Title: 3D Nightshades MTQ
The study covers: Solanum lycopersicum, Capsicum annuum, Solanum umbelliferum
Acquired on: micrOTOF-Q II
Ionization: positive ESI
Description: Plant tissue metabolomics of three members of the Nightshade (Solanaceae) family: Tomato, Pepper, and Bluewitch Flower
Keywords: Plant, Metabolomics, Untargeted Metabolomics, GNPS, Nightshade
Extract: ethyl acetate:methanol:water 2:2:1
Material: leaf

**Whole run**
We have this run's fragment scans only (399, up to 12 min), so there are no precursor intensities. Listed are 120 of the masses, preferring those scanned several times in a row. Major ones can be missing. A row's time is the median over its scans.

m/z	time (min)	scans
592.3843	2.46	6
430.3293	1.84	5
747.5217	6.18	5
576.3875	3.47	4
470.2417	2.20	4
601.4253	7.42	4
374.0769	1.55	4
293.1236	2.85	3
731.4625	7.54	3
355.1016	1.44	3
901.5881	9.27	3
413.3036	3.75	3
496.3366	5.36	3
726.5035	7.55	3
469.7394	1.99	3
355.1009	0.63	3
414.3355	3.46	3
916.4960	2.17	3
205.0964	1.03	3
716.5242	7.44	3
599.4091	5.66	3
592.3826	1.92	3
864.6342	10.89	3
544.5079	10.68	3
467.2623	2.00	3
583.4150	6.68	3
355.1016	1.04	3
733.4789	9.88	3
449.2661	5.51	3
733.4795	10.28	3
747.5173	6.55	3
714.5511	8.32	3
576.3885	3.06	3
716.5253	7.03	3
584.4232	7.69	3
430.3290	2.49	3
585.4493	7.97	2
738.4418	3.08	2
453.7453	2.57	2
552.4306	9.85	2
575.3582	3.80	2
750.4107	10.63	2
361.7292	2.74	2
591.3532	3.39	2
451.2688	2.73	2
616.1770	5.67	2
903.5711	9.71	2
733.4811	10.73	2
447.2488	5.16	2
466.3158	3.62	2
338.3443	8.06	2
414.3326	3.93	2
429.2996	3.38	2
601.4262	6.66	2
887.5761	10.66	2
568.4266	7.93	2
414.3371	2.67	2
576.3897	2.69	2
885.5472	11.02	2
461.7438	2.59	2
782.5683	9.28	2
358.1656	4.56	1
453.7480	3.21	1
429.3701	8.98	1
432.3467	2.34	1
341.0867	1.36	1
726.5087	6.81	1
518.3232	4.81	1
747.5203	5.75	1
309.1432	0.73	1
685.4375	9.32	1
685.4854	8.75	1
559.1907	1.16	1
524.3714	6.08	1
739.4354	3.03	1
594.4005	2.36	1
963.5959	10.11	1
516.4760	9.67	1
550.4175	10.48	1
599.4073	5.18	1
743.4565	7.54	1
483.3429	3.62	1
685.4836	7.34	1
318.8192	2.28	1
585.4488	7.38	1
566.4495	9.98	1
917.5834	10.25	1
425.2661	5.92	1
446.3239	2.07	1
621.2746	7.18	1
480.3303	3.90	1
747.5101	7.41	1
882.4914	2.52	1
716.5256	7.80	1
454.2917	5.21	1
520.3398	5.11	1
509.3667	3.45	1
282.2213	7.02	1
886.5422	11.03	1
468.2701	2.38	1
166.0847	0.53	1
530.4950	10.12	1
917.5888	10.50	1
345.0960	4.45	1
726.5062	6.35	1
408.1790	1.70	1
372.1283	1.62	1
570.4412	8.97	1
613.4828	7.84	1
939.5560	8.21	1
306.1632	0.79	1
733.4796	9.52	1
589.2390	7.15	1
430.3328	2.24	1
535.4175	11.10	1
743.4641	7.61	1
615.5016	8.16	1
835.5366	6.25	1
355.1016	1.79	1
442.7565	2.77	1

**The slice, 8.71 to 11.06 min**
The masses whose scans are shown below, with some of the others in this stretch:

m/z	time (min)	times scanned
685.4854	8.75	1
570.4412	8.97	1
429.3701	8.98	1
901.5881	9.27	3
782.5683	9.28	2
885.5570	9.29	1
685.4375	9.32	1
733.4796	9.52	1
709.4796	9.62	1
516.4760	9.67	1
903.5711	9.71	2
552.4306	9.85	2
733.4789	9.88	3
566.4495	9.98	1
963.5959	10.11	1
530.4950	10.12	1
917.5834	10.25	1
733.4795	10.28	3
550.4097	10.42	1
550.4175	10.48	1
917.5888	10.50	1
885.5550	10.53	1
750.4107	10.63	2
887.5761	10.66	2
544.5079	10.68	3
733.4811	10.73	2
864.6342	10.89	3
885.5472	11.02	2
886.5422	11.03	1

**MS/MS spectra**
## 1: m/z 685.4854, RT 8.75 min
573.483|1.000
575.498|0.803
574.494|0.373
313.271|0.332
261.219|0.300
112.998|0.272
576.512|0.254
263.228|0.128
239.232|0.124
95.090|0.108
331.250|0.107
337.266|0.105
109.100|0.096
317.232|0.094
[M+H]+ of C38H69O8P; a weak lead is CCC=CCC=CCC=CCCCCCCCC(=O)OC(COC(=O)CCCCCCCCCCCCCCC)COP(=O)(O)OC or something close to it.
Annotated peaks:
- 317.232 C17H33O5+
- 313.271 C19H37O3+
- 261.219 C18H29O+
- 112.998 CH6O4P+
- 109.100 C8H13+

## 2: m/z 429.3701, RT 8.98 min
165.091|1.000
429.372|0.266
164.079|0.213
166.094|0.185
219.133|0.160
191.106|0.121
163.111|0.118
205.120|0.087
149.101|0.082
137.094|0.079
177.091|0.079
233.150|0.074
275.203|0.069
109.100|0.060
Ion formula probably C29H49O2+. This scan alone may not settle the call.
Annotated peaks:
- 429.372 precursor
- 233.150 C15H21O2+
- 205.120 C13H17O2+
- 191.106 C12H15O2+
- 177.091 C11H13O2+
- 165.091 C10H13O2+
- 163.111 C11H15O+
- 137.094 C9H13O+
- 109.100 C8H13+

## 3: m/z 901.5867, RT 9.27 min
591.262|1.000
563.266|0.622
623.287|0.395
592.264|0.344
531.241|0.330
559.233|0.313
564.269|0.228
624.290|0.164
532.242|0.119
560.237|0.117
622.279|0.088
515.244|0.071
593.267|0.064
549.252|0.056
Ion formula probably C56H77N4O6+. This scan alone may not settle the call.
Annotated peaks:
- 623.287 C36H39N4O6+
- 591.262 C35H35N4O5+
- 563.266 C34H35N4O4+
- 559.233 C34H31N4O4+
- 549.252 C33H33N4O4+
Candidates for C56H76N4O6 [M+H]+, with the chance of each:
- C=CC1=C(C)C2=NC1=CC1=NC(=CC3=C(C)C4=C(O)C(OC)(C(=O)OC)C(=C5NC(=C2)C(C)C5CCC(=O)OCC=C(C)CCCC(C)CCCC(C)CCCC(C)C)C4=N3)C(CC)=C1C (0.12)
- other (0.88)

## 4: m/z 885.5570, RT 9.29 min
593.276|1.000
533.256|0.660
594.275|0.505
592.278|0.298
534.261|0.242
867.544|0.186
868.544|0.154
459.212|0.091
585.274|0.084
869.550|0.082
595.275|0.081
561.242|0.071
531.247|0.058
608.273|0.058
Ion formula probably C55H73N4O6+. This spectrum alone may not be enough to confirm it.
Annotated peaks:
- 867.544 C55H71N4O5+
- 608.273 C36H38N3O6+
- 593.276 C35H37N4O5+
- 592.278 C36H38N3O5+

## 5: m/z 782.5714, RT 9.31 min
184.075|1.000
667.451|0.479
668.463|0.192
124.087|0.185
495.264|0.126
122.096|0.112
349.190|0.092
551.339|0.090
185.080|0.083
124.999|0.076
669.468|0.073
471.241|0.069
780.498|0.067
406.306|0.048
Lipid PC 36:4 (C44H80NO8P, [M+H]+); chains and positions are not fixed.
Annotated peaks:
- 668.463 C37H67NO7P+
- 124.999 C2H6O4P+
- 122.096 C8H12N+

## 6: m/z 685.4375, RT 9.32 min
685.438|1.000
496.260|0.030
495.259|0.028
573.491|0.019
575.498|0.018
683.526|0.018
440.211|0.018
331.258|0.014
Ion formula probably C42H63NaO4P+. Another ion of the same compound would help confirm this.

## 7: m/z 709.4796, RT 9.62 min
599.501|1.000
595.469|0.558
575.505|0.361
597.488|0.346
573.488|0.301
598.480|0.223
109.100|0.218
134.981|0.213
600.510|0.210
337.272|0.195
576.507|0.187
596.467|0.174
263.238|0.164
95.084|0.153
[M+Na]+ of C38H71O8P; a weak lead is CCCCCC=CCC=CCCCCCCCC(=O)OC(COC(=O)CCCCCCCCCCCCCCC)COP(=O)(O)OC or something close to it. This scan alone may not settle the call.
Annotated peaks:
- 599.501 C37H68NaO4+
- 263.238 C18H31O+
- 134.981 CH5NaO4P+
Candidates for C38H71O8P [M+Na]+, with the chance of each:
- CCCCCC=CCC=CCCCCCCCC(=O)OC(COC(=O)CCCCCCCCCCCCCCC)COP(=O)(O)OC (0.20)
- other (0.80)

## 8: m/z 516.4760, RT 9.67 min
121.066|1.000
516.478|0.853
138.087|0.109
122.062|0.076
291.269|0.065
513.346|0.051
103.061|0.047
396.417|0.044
Ion formula C34H62NO2+; adduct and structure open. Likely class: Phenols.
Annotated peaks:
- 516.478 precursor
- 396.417 C26H54NO+
- 291.269 C20H35O+
- 121.066 C8H9O+

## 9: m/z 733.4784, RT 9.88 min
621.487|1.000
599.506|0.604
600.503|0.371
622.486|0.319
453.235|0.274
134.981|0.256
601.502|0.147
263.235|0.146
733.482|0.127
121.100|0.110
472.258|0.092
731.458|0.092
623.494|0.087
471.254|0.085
Ion formula probably C40H71NaO8P+. Likely class: Glycerophospholipids.
Annotated peaks:
- 733.482 precursor
- 471.254 C24H40O7P+
- 134.981 CH5NaO4P+
- 121.100 C9H13+

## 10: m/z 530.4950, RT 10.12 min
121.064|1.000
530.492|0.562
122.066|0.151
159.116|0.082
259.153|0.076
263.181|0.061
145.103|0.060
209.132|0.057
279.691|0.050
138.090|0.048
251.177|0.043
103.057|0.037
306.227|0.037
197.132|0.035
Ion formula C35H64NO2+; adduct and structure open.
Annotated peaks:
- 530.492 precursor
- 251.177 C19H23+
- 209.132 C16H17+
- 159.116 C12H15+
- 138.090 C8H12NO+
- 121.064 C8H9O+

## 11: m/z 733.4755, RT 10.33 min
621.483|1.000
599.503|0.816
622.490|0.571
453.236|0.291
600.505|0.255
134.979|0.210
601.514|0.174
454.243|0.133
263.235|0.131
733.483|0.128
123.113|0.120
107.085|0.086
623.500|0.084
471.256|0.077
Ion formula probably C40H71NaO8P+. Likely class: Glycerophospholipids.
Annotated peaks:
- 733.483 precursor
- 623.500 C39H68NaO4+
- 471.256 C26H41NaO4P+
- 107.085 C8H11+

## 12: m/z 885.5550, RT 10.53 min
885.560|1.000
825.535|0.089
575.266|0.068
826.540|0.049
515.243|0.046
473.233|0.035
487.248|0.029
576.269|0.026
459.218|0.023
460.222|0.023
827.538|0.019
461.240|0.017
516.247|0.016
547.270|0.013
Ion formula probably C55H73N4O6+.
Annotated peaks:
- 825.535 C53H69N4O4+
- 575.266 C35H35N4O4+
- 547.270 C34H35N4O3+

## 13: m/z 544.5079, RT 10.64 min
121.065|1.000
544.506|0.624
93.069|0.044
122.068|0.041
Ion formula C36H66NO2+; adduct and structure open. Likely class: Phenols.
Annotated peaks:
- 544.506 precursor
- 121.065 C8H9O+
- 93.069 C7H9+

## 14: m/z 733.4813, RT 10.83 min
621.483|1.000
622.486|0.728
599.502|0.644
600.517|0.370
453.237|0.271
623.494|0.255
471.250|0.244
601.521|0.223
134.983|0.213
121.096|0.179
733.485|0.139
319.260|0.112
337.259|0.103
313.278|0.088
Ion C40H71NaO8P+, likely [M+Na]+ of C40H71O8P; structure open. Likely class: Glycerophospholipids. This scan alone may not settle the call.
Annotated peaks:
- 134.983 C3H4O4P+
Candidates for C40H71O8P [M+Na]+, with the chance of each:
- CCCCCC=CCC=CCCCCCCCC(=O)OCC(COP(=O)(O)OC)OC(=O)CCCCCCCC=CCC=CCCCCC (0.29)
- CCC=CCC=CCC=CCCCCCCCCCC(=O)OC(COC(=O)CCCCCCCC=CCCCCCC)COP(=O)(O)OC (0.12)
- CCC=CCC=CCC=CCC=CCCCCCCCCC(=O)OC(COC(=O)CCCCCCCCCCCCC)COP(=O)(O)OC (0.04)
- CCCCC=CCC=CCCCCCCCC(=O)OCC(COP(=O)(O)OC)OC(=O)CCCCCCCC=CCC=CCCCCCC (0.03)
- other (0.52)

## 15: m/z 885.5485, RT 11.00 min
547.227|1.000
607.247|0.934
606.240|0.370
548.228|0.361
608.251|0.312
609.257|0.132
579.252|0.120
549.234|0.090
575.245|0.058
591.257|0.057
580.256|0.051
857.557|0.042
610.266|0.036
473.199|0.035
Ion C55H73N4O6+, likely [M+H]+ of C55H72N4O6; structure open. Likely class: Tetrapyrroles and derivatives. This scan alone may not settle the call.
Annotated peaks:
- 857.557 C54H73N4O5+
- 607.247 C35H35N4O6+
- 591.257 C35H35N4O5+
- 575.245 C37H35O6+

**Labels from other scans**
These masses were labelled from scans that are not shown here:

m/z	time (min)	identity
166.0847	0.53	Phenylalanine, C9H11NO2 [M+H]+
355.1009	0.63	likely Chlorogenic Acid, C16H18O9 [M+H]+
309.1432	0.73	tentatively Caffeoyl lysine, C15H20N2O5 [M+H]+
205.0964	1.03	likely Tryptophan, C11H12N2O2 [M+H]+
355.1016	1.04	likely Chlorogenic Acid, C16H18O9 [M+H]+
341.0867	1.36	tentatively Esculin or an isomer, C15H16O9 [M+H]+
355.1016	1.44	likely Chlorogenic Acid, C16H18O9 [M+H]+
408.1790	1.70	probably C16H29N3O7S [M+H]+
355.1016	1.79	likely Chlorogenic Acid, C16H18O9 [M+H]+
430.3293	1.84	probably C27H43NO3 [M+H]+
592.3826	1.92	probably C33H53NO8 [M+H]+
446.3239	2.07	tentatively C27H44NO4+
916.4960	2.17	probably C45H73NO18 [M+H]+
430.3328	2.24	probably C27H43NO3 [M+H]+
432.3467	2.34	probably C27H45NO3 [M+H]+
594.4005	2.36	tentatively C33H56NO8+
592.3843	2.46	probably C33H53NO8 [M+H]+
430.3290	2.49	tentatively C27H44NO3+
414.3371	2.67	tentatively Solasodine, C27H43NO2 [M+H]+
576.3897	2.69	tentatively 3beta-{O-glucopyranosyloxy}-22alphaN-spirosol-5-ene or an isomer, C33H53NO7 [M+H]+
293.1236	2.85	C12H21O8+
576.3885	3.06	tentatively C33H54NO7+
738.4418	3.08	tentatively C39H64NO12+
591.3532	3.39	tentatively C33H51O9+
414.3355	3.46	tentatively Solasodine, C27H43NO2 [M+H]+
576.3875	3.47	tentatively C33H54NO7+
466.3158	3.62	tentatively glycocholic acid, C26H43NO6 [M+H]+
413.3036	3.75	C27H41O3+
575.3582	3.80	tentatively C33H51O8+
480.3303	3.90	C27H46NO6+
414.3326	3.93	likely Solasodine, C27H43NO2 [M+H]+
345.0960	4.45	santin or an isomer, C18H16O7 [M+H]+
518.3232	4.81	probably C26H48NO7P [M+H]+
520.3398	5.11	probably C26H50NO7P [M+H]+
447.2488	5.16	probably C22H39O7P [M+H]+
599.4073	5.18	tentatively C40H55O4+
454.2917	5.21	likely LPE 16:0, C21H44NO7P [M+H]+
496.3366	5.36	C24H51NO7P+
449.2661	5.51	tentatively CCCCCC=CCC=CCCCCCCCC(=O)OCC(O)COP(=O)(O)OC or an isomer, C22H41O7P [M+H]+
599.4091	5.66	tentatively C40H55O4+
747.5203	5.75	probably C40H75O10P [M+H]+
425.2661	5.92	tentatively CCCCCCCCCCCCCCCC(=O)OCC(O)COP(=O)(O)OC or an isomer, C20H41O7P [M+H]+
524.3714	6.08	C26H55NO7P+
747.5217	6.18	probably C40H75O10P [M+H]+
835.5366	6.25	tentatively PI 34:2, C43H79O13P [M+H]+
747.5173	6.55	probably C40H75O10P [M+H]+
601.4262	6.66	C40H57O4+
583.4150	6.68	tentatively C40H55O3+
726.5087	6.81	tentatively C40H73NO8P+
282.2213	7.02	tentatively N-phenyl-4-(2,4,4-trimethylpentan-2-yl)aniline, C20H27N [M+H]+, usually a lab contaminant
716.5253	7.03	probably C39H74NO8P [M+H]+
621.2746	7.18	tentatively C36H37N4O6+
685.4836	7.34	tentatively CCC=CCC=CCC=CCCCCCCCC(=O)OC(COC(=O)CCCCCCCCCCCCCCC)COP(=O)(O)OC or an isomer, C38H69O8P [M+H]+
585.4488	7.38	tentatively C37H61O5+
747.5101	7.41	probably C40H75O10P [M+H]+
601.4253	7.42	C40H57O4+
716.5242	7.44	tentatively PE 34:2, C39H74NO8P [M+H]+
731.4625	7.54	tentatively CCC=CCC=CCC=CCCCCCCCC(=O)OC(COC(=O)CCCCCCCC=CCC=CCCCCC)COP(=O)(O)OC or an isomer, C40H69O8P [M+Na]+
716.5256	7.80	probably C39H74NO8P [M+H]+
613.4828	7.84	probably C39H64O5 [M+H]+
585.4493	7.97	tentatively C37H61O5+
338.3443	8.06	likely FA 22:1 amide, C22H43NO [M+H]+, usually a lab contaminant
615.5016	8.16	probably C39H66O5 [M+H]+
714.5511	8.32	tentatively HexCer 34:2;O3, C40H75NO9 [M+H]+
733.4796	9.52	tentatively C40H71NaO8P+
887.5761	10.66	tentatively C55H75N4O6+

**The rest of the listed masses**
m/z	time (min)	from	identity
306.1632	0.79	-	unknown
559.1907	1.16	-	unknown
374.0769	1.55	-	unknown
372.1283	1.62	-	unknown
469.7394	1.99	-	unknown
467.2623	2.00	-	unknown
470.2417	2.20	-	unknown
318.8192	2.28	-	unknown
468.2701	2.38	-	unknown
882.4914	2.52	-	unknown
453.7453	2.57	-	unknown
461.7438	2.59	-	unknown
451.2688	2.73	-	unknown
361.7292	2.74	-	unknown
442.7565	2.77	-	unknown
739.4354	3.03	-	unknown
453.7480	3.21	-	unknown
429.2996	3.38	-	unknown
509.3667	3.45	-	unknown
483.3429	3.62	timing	probably [M+NH4]+ of the molecule that gives 466.3158 (tentatively glycocholic acid)
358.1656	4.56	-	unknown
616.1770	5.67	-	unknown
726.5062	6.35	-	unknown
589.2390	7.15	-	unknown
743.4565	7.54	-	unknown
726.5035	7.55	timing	probably [M+NH4]+ of the molecule that gives 731.4625 (C40H69O8P)
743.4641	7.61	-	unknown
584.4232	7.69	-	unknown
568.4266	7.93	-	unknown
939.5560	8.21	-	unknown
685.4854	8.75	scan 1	tentatively CCC=CCC=CCC=CCCCCCCCC(=O)OC(COC(=O)CCCCCCCCCCCCCCC)COP(=O)(O)OC or an isomer, C38H69O8P [M+H]+
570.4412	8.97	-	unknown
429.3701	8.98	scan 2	tentatively C29H49O2+
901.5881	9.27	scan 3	tentatively C56H77N4O6+
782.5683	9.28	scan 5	PC 36:4, C44H80NO8P [M+H]+
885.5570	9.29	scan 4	tentatively C55H73N4O6+
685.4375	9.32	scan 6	tentatively C42H63NaO4P+
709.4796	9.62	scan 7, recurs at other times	tentatively CCCCCC=CCC=CCCCCCCCC(=O)OC(COC(=O)CCCCCCCCCCCCCCC)COP(=O)(O)OC or an isomer, C38H71O8P [M+Na]+ (perhaps background, or a peak's tail)
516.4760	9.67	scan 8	C34H62NO2+
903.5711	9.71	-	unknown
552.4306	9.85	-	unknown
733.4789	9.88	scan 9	tentatively C40H71NaO8P+
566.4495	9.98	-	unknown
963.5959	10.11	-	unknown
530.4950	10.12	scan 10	C35H64NO2+
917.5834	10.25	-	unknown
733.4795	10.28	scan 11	tentatively C40H71NaO8P+
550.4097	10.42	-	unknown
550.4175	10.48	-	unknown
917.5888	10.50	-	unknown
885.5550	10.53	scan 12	tentatively C55H73N4O6+
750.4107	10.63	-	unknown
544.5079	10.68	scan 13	C36H66NO2+
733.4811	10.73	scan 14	probably C40H71O8P [M+Na]+
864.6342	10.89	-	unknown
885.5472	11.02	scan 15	probably C55H72N4O6 [M+H]+
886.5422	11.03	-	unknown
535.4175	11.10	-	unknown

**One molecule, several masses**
- At 3.62 min, 2 masses probably come from one molecule, tentatively glycocholic acid (C26H43NO6): 466.3158 [M+H]+ and 483.3429 [M+NH4]+.
- At 7.54 min, 2 masses probably come from one molecule, tentatively CCC=CCC=CCC=CCCCCCCCC(=O)OC(COC(=O)CCCCCCCC=CCC=CCCCCC)COP(=O)(O)OC or an isomer (C40H69O8P): 731.4625 [M+Na]+ and 726.5035 [M+NH4]+.